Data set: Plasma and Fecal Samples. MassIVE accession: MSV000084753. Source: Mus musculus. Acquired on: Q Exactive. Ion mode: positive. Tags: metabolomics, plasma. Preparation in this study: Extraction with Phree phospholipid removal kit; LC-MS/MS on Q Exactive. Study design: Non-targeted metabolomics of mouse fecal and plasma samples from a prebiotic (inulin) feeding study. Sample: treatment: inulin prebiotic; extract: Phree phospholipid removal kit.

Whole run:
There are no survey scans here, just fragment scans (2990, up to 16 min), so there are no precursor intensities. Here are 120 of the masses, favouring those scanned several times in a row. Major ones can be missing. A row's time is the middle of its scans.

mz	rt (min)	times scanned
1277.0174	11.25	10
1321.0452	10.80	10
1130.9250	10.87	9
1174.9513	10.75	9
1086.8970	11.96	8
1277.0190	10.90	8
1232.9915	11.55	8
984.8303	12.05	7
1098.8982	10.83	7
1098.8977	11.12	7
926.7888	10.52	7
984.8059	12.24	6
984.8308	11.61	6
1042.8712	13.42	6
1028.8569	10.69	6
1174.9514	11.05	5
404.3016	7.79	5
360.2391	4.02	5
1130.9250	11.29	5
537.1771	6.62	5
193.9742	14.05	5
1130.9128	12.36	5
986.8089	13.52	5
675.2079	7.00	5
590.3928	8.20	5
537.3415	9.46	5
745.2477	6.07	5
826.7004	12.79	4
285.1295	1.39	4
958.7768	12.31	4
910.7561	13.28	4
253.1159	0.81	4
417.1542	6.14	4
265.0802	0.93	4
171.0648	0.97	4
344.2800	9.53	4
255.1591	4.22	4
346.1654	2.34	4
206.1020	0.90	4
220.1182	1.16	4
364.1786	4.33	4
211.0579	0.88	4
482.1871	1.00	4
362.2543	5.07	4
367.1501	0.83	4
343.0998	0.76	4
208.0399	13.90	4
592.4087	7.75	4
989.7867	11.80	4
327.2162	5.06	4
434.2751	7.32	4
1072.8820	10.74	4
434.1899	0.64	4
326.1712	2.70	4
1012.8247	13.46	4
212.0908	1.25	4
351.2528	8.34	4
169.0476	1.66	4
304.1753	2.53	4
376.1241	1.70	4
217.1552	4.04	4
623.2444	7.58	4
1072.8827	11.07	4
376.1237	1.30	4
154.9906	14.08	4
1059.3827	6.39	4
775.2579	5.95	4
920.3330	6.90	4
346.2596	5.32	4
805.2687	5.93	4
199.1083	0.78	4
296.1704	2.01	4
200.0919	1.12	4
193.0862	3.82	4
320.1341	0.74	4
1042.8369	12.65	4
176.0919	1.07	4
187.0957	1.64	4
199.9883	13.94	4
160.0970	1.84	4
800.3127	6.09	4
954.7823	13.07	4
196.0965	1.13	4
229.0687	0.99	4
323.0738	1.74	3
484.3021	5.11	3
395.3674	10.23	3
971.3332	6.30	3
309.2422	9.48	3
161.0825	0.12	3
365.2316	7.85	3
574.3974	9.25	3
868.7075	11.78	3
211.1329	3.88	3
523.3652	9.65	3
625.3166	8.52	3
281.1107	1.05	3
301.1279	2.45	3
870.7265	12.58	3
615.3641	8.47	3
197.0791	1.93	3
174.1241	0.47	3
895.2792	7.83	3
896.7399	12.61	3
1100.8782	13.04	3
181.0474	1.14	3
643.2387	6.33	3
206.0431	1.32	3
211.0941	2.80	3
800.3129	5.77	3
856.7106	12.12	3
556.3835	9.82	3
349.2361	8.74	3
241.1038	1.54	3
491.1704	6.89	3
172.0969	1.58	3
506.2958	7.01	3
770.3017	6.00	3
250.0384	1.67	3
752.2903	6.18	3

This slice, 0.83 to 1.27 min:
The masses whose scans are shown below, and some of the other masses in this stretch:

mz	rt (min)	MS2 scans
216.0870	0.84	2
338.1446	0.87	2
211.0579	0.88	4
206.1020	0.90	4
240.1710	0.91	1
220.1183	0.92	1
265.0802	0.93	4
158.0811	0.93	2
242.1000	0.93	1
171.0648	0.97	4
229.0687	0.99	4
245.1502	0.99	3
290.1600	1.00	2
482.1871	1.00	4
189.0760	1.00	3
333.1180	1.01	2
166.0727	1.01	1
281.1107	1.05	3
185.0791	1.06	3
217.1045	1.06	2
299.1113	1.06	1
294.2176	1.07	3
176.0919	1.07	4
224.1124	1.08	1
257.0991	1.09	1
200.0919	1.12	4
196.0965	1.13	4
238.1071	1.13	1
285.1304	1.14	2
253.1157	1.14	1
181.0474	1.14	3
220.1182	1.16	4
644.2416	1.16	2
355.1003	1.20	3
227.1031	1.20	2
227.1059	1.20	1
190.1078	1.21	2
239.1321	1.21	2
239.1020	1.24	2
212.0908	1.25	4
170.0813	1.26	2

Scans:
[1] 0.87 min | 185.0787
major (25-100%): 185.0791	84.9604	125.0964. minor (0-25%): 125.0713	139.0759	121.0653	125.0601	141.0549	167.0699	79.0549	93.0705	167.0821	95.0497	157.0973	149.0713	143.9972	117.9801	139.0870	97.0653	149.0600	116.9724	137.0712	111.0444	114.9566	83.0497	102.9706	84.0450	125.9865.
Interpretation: Likely inorganic or metal-containing ion. A better scan would help confirm this.

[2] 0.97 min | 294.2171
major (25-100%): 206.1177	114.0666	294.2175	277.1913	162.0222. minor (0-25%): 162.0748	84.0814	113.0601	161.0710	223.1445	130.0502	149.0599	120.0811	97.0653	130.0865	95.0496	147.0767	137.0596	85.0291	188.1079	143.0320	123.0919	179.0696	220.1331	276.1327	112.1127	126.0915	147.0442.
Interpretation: Ion C16H28N3O2+, likely [M+H]+ of C16H27N3O2; structure open.
Peak formulas, by exact mass:
m/z 84.0814 C5H10N+
m/z 85.0291 C4H5O2+
m/z 95.0496 C6H7O+
m/z 97.0653 C6H9O+
m/z 113.0601 C6H9O2+
m/z 114.0666 C4H8N3O+
m/z 120.0811 C8H10N+
m/z 123.0919 C7H11N2+
m/z 130.0865 C6H12NO2+
m/z 137.0596 C8H9O2+
m/z 149.0599 C9H9O2+
m/z 161.0710 C9H9N2O+
m/z 206.1177 C12H16NO2+ loss of C4H12N2
m/z 220.1331 C13H18NO2+ loss of C3H10N2
m/z 223.1445 C12H19N2O2+ loss of C4H9N
m/z 277.1913 C16H25N2O2+ loss of NH3
m/z 294.2175 C16H28N3O2+ precursor

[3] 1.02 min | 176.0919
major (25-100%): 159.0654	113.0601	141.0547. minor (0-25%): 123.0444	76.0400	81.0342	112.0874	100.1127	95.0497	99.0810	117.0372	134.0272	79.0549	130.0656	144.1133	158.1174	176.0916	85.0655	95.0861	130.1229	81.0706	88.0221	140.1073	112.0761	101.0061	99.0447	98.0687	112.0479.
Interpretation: Ion C7H14NO4+, likely [M+NH4]+ of C7H10O4; structure open.
Peak formulas, by exact mass:
m/z 81.0342 C5H5O+
m/z 95.0497 C6H7O+
m/z 113.0601 C6H9O2+ loss of CH5NO2
m/z 123.0444 C7H7O2+ loss of 2 H2O + NH3
m/z 141.0547 C7H9O3+ loss of H2O + NH3
m/z 159.0654 C7H11O4+ loss of NH3
m/z 176.0916 C7H14NO4+ precursor

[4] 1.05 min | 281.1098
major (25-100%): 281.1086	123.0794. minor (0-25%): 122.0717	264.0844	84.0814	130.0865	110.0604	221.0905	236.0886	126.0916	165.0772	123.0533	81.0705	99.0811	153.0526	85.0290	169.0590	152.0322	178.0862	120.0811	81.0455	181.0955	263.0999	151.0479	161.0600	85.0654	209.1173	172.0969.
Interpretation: Precursor loses NH3 to 264.0844, CH3NO to 236.0886. Low-mass fragments fit 172.0969 C8H14NO3+, 130.0865 C6H12NO2+, 126.0916 C7H12NO+, 120.0811 C8H10N+, 110.0604 C6H8NO+, 99.0811 C6H11O+, 85.0654 C5H9O+, 85.0290 C4H5O2+, 84.0814 C5H10N+, 81.0705 C6H9+, 81.0455 C4H5N2+. Possible markers: 84.0814 (lysine or pipecolate immonium). Formula: undetermined. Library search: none.

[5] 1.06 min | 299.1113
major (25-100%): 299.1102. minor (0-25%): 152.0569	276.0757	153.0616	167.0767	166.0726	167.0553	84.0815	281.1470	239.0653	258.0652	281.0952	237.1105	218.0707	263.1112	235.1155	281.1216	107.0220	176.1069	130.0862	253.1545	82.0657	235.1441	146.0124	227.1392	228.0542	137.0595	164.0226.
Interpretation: Low-mass fragments fit 166.0726 C6H8N5O+, 130.0862 C6H12NO2+, 84.0815 C5H10N+, 82.0657 C5H8N+. Possible markers: 84.0815 (lysine or pipecolate immonium). Formula: undetermined. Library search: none.

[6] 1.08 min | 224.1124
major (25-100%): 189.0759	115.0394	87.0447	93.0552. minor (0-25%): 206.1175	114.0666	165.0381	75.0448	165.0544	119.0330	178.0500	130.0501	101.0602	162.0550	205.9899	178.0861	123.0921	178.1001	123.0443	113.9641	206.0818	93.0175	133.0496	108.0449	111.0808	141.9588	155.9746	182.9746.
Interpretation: Precursor loses H2O + NH3 to 189.0759, C3H9N to 165.0381. Low-mass fragments fit 114.0666 C4H8N3O+, 101.0602 C5H9O2+, 93.0552 C3H9O3+, 87.0447 C4H7O2+, 75.0448 C3H7O2+. Formula: undetermined. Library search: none.

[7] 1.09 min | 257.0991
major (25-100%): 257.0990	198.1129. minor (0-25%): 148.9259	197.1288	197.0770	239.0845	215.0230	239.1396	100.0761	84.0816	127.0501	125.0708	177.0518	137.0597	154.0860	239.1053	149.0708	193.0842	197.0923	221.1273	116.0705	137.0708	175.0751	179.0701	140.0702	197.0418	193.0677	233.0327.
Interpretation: Precursor loses CH2O2 + H2O to 193.0842. Low-mass fragments fit 127.0501 C5H7N2O2+, 116.0705 C5H10NO2+. Formula: undetermined. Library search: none.

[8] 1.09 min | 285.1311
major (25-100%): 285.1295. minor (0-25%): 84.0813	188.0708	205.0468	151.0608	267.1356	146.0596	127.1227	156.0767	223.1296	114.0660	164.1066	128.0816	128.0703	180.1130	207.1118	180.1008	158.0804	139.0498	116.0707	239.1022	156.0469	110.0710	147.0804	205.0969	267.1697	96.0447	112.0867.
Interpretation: Low-mass fragments fit 156.0767 C6H10N3O2+, 151.0608 C5H11O5+, 128.0816 C5H10N3O+, 127.1227 C7H15N2+, 116.0707 C5H10NO2+, 114.0660 C4H8N3O+, 112.0867 C5H10N3+, 110.0710 C5H8N3+, 96.0447 C5H6NO+, 84.0813 C5H10N+. Possible markers: 110.0710 (histidine immonium), 84.0813 (lysine or pipecolate immonium). Formula: undetermined. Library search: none.

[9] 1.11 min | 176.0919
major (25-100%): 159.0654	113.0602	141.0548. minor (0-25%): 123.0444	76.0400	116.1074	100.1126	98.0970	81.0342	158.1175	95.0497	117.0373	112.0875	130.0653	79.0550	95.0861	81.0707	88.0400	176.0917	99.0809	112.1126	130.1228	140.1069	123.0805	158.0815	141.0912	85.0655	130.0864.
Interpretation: Ion C7H14NO4+, likely [M+NH4]+ of C7H10O4; structure open.
Peak formulas, by exact mass:
m/z 81.0342 C5H5O+
m/z 95.0497 C6H7O+
m/z 113.0602 C6H9O2+ loss of CH5NO2
m/z 123.0444 C7H7O2+ loss of 2 H2O + NH3
m/z 141.0548 C7H9O3+ loss of H2O + NH3
m/z 159.0654 C7H11O4+ loss of NH3
m/z 176.0917 C7H14NO4+ precursor

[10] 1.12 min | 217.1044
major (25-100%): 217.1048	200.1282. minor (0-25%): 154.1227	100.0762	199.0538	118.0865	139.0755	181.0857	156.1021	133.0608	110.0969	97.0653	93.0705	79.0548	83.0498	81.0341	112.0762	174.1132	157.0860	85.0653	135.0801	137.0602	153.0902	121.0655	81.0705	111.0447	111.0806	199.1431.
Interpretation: Formula: undetermined. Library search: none.

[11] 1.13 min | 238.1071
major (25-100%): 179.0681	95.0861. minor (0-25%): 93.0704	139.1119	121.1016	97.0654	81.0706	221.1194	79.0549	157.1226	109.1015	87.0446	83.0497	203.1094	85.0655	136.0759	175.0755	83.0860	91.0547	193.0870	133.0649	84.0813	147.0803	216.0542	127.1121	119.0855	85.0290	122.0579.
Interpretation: Best ion formula, uncertain: C12H16NO4+. Much of the strong signal is not assigned to this ion.

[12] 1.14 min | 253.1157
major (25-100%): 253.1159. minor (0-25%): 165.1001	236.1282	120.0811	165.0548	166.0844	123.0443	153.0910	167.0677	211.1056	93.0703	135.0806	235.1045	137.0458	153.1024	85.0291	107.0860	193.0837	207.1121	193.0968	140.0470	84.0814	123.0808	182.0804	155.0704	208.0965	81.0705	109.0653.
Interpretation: Tentatively N,N'-Diacetyl-lysine, CC(=O)NCCCCC(NC(C)=O)C(=O)O (C10H18N2O4, [M+Na]+). Class: Carboxylic acids and derivatives.
Ranked candidates for C10H18N2O4 [M+Na]+:
N,N'-Diacetyl-lysine, CC(=O)NCCCCC(NC(C)=O)C(=O)O: 0.66
not listed: 0.34
Peak formulas, by exact mass:
m/z 81.0705 C6H9+
m/z 84.0814 C5H10N+
m/z 85.0291 C4H5O2+
m/z 93.0703 C7H9+
m/z 107.0860 C8H11+
m/z 109.0653 C7H9O+
m/z 120.0811 C8H10N+
m/z 123.0443 C7H7O2+
m/z 123.0808 C8H11O+
m/z 135.0806 C9H11O+
m/z 153.0910 C9H13O2+
m/z 153.1024 C8H13N2O+
m/z 155.0704 C8H11O3+ loss of C2H7N2NaO
m/z 165.0548 C9H9O3+
m/z 165.1001 C7H14N2NaO+ loss of C3H4O3
m/z 166.0844 C7H13NNaO2+ loss of C3H5NO2
m/z 167.0677 C7H12NaO3+ loss of C3H6N2O
m/z 193.0837 C9H14NaO3+ loss of CH4N2O
m/z 193.0968 C10H13N2O2+
m/z 211.1056 C8H16N2NaO3+ loss of C2H2O
m/z 253.1159 C10H18N2NaO4+ precursor

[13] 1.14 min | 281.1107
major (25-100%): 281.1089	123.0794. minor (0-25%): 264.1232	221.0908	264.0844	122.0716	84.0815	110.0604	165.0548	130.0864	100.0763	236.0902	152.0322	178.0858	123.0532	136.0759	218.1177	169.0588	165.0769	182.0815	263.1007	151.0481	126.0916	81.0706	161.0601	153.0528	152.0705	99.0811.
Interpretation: Precursor loses NH3 to 264.0844, H2O to 263.1007, CH3NO to 236.0902, C2H4O2 to 221.0908. Low-mass fragments fit 136.0759 C8H10NO+, 130.0864 C6H12NO2+, 126.0916 C7H12NO+, 122.0716 C6H8N3+, 110.0604 C6H8NO+, 100.0763 C5H10NO+, 99.0811 C6H11O+, 84.0815 C5H10N+, 81.0706 C6H9+. Possible markers: 136.0759 (tyrosine immonium), 84.0815 (lysine or pipecolate immonium). Formula: undetermined. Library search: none.

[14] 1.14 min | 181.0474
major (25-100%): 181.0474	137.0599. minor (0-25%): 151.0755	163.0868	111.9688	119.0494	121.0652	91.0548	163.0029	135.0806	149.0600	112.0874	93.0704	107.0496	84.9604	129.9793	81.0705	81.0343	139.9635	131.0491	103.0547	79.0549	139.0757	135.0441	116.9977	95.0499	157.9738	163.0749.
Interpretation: Comes out with scan 3, and the two masses fit one molecule, C7H10O4, as [M+NH4]+ there and [M+Na]+ here. That would make the ion C7H10NaO4+.

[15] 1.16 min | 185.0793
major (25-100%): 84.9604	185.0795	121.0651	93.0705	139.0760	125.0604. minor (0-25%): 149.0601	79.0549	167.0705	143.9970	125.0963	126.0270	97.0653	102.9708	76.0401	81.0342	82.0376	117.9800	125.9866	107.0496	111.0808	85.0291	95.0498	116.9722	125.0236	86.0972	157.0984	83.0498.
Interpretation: Low-mass fragments fit 125.0963 C8H13O+, 125.0236 C6H5O3+, 121.0651 C8H9O+, 111.0808 C7H11O+, 107.0496 C7H7O+, 76.0401 C2H6NO2+. Formula: undetermined. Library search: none.

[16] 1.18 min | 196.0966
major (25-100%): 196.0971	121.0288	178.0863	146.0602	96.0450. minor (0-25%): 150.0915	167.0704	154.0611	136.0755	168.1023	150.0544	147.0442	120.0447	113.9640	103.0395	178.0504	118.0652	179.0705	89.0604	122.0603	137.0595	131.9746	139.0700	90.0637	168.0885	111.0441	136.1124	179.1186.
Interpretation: Ion C10H14NO3+, likely [M+H]+ of C10H13NO3; structure open. A better scan would help confirm this.
Peak formulas, by exact mass:
m/z 96.0450 C5H6NO+
m/z 120.0447 C7H6NO+ loss of C3H8O2
m/z 121.0288 C7H5O2+ loss of C3H9NO
m/z 136.0755 C8H10NO+ loss of C2H4O2
m/z 146.0602 C9H8NO+
m/z 147.0442 C9H7O2+
m/z 150.0544 C8H8NO2+ loss of C2H6O
m/z 150.0915 C9H12NO+ loss of CH2O2
m/z 167.0704 C9H11O3+ loss of CH3N
m/z 168.1023 C9H14NO2+ loss of CO
m/z 178.0863 C10H12NO2+ loss of H2O
m/z 196.0971 C10H14NO3+ precursor

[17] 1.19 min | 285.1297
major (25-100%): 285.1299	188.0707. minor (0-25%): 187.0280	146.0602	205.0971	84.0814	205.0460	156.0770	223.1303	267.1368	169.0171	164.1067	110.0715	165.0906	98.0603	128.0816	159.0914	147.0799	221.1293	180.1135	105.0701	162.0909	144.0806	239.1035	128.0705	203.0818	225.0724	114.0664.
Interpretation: Low-mass fragments fit 156.0770 C6H10N3O2+, 128.0816 C5H10N3O+, 110.0715 C5H8N3+, 84.0814 C5H10N+. Formula: undetermined. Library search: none.

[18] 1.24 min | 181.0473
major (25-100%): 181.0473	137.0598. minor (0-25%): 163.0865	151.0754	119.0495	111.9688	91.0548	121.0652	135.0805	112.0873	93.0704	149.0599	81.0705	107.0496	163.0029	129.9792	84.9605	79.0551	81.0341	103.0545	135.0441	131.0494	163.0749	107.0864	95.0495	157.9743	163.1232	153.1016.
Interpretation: This mass peaks at the same time as that of scan 3, and the two masses fit one molecule, C7H10O4, as [M+NH4]+ there and [M+Na]+ here. The ion is then C7H10NaO4+.

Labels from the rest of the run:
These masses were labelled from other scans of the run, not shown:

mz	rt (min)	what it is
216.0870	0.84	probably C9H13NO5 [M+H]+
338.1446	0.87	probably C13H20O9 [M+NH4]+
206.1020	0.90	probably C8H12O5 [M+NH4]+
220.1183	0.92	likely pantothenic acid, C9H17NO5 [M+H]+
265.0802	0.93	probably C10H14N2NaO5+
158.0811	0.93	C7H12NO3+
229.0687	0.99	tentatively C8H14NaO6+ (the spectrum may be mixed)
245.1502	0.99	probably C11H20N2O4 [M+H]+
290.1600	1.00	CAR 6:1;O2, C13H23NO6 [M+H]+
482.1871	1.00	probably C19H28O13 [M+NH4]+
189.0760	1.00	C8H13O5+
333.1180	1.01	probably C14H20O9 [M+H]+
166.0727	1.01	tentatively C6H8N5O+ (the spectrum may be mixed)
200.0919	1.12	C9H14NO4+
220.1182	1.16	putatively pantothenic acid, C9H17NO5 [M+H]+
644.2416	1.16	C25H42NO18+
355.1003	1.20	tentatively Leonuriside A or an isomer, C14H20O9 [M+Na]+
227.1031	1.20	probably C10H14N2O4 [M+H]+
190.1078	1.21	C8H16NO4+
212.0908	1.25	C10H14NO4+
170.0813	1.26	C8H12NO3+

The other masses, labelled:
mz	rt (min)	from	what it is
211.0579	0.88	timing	probably [M+Na]+ of the molecule that gives 206.1020 (C8H12O5)
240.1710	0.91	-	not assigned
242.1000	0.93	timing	probably [M+Na]+ of the molecule that gives 220.1183 (likely pantothenic acid)
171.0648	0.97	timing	probably [M+H-H2O]+ of the molecule that gives 206.1020 (C8H12O5)
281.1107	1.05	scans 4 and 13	not assigned
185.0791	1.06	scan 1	probably an inorganic or metal-containing ion
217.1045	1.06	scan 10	not assigned
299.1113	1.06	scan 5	not assigned
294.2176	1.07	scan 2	probably C16H27N3O2 [M+H]+
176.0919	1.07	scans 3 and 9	probably C7H10O4 [M+NH4]+
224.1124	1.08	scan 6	not assigned
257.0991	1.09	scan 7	not assigned
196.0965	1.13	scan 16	probably C10H13NO3 [M+H]+
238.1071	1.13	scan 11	tentatively C12H16NO4+ (the spectrum may be mixed)
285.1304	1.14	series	likely a PEG-type polymer or detergent, one of a series with steps of C2H4O
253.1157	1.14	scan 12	tentatively N,N'-Diacetyl-lysine, C10H18N2O4 [M+Na]+
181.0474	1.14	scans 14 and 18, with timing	probably [M+Na]+ of the molecule that gives 176.0919 (C7H10O4)
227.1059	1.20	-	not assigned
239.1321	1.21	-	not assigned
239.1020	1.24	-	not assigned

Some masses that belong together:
- At 0.90 min, 3 masses probably come from one molecule, C8H12O5: 206.1020 [M+NH4]+, 211.0579 [M+Na]+ and 171.0648 [M+H-H2O]+.
- At 0.92 min, 2 masses probably come from one molecule, likely pantothenic acid (C9H17NO5): 220.1183 [M+H]+ and 242.1000 [M+Na]+.
- At 1.07 min, 2 masses probably come from one molecule, C7H10O4: 176.0919 [M+NH4]+ and 181.0474 [M+Na]+.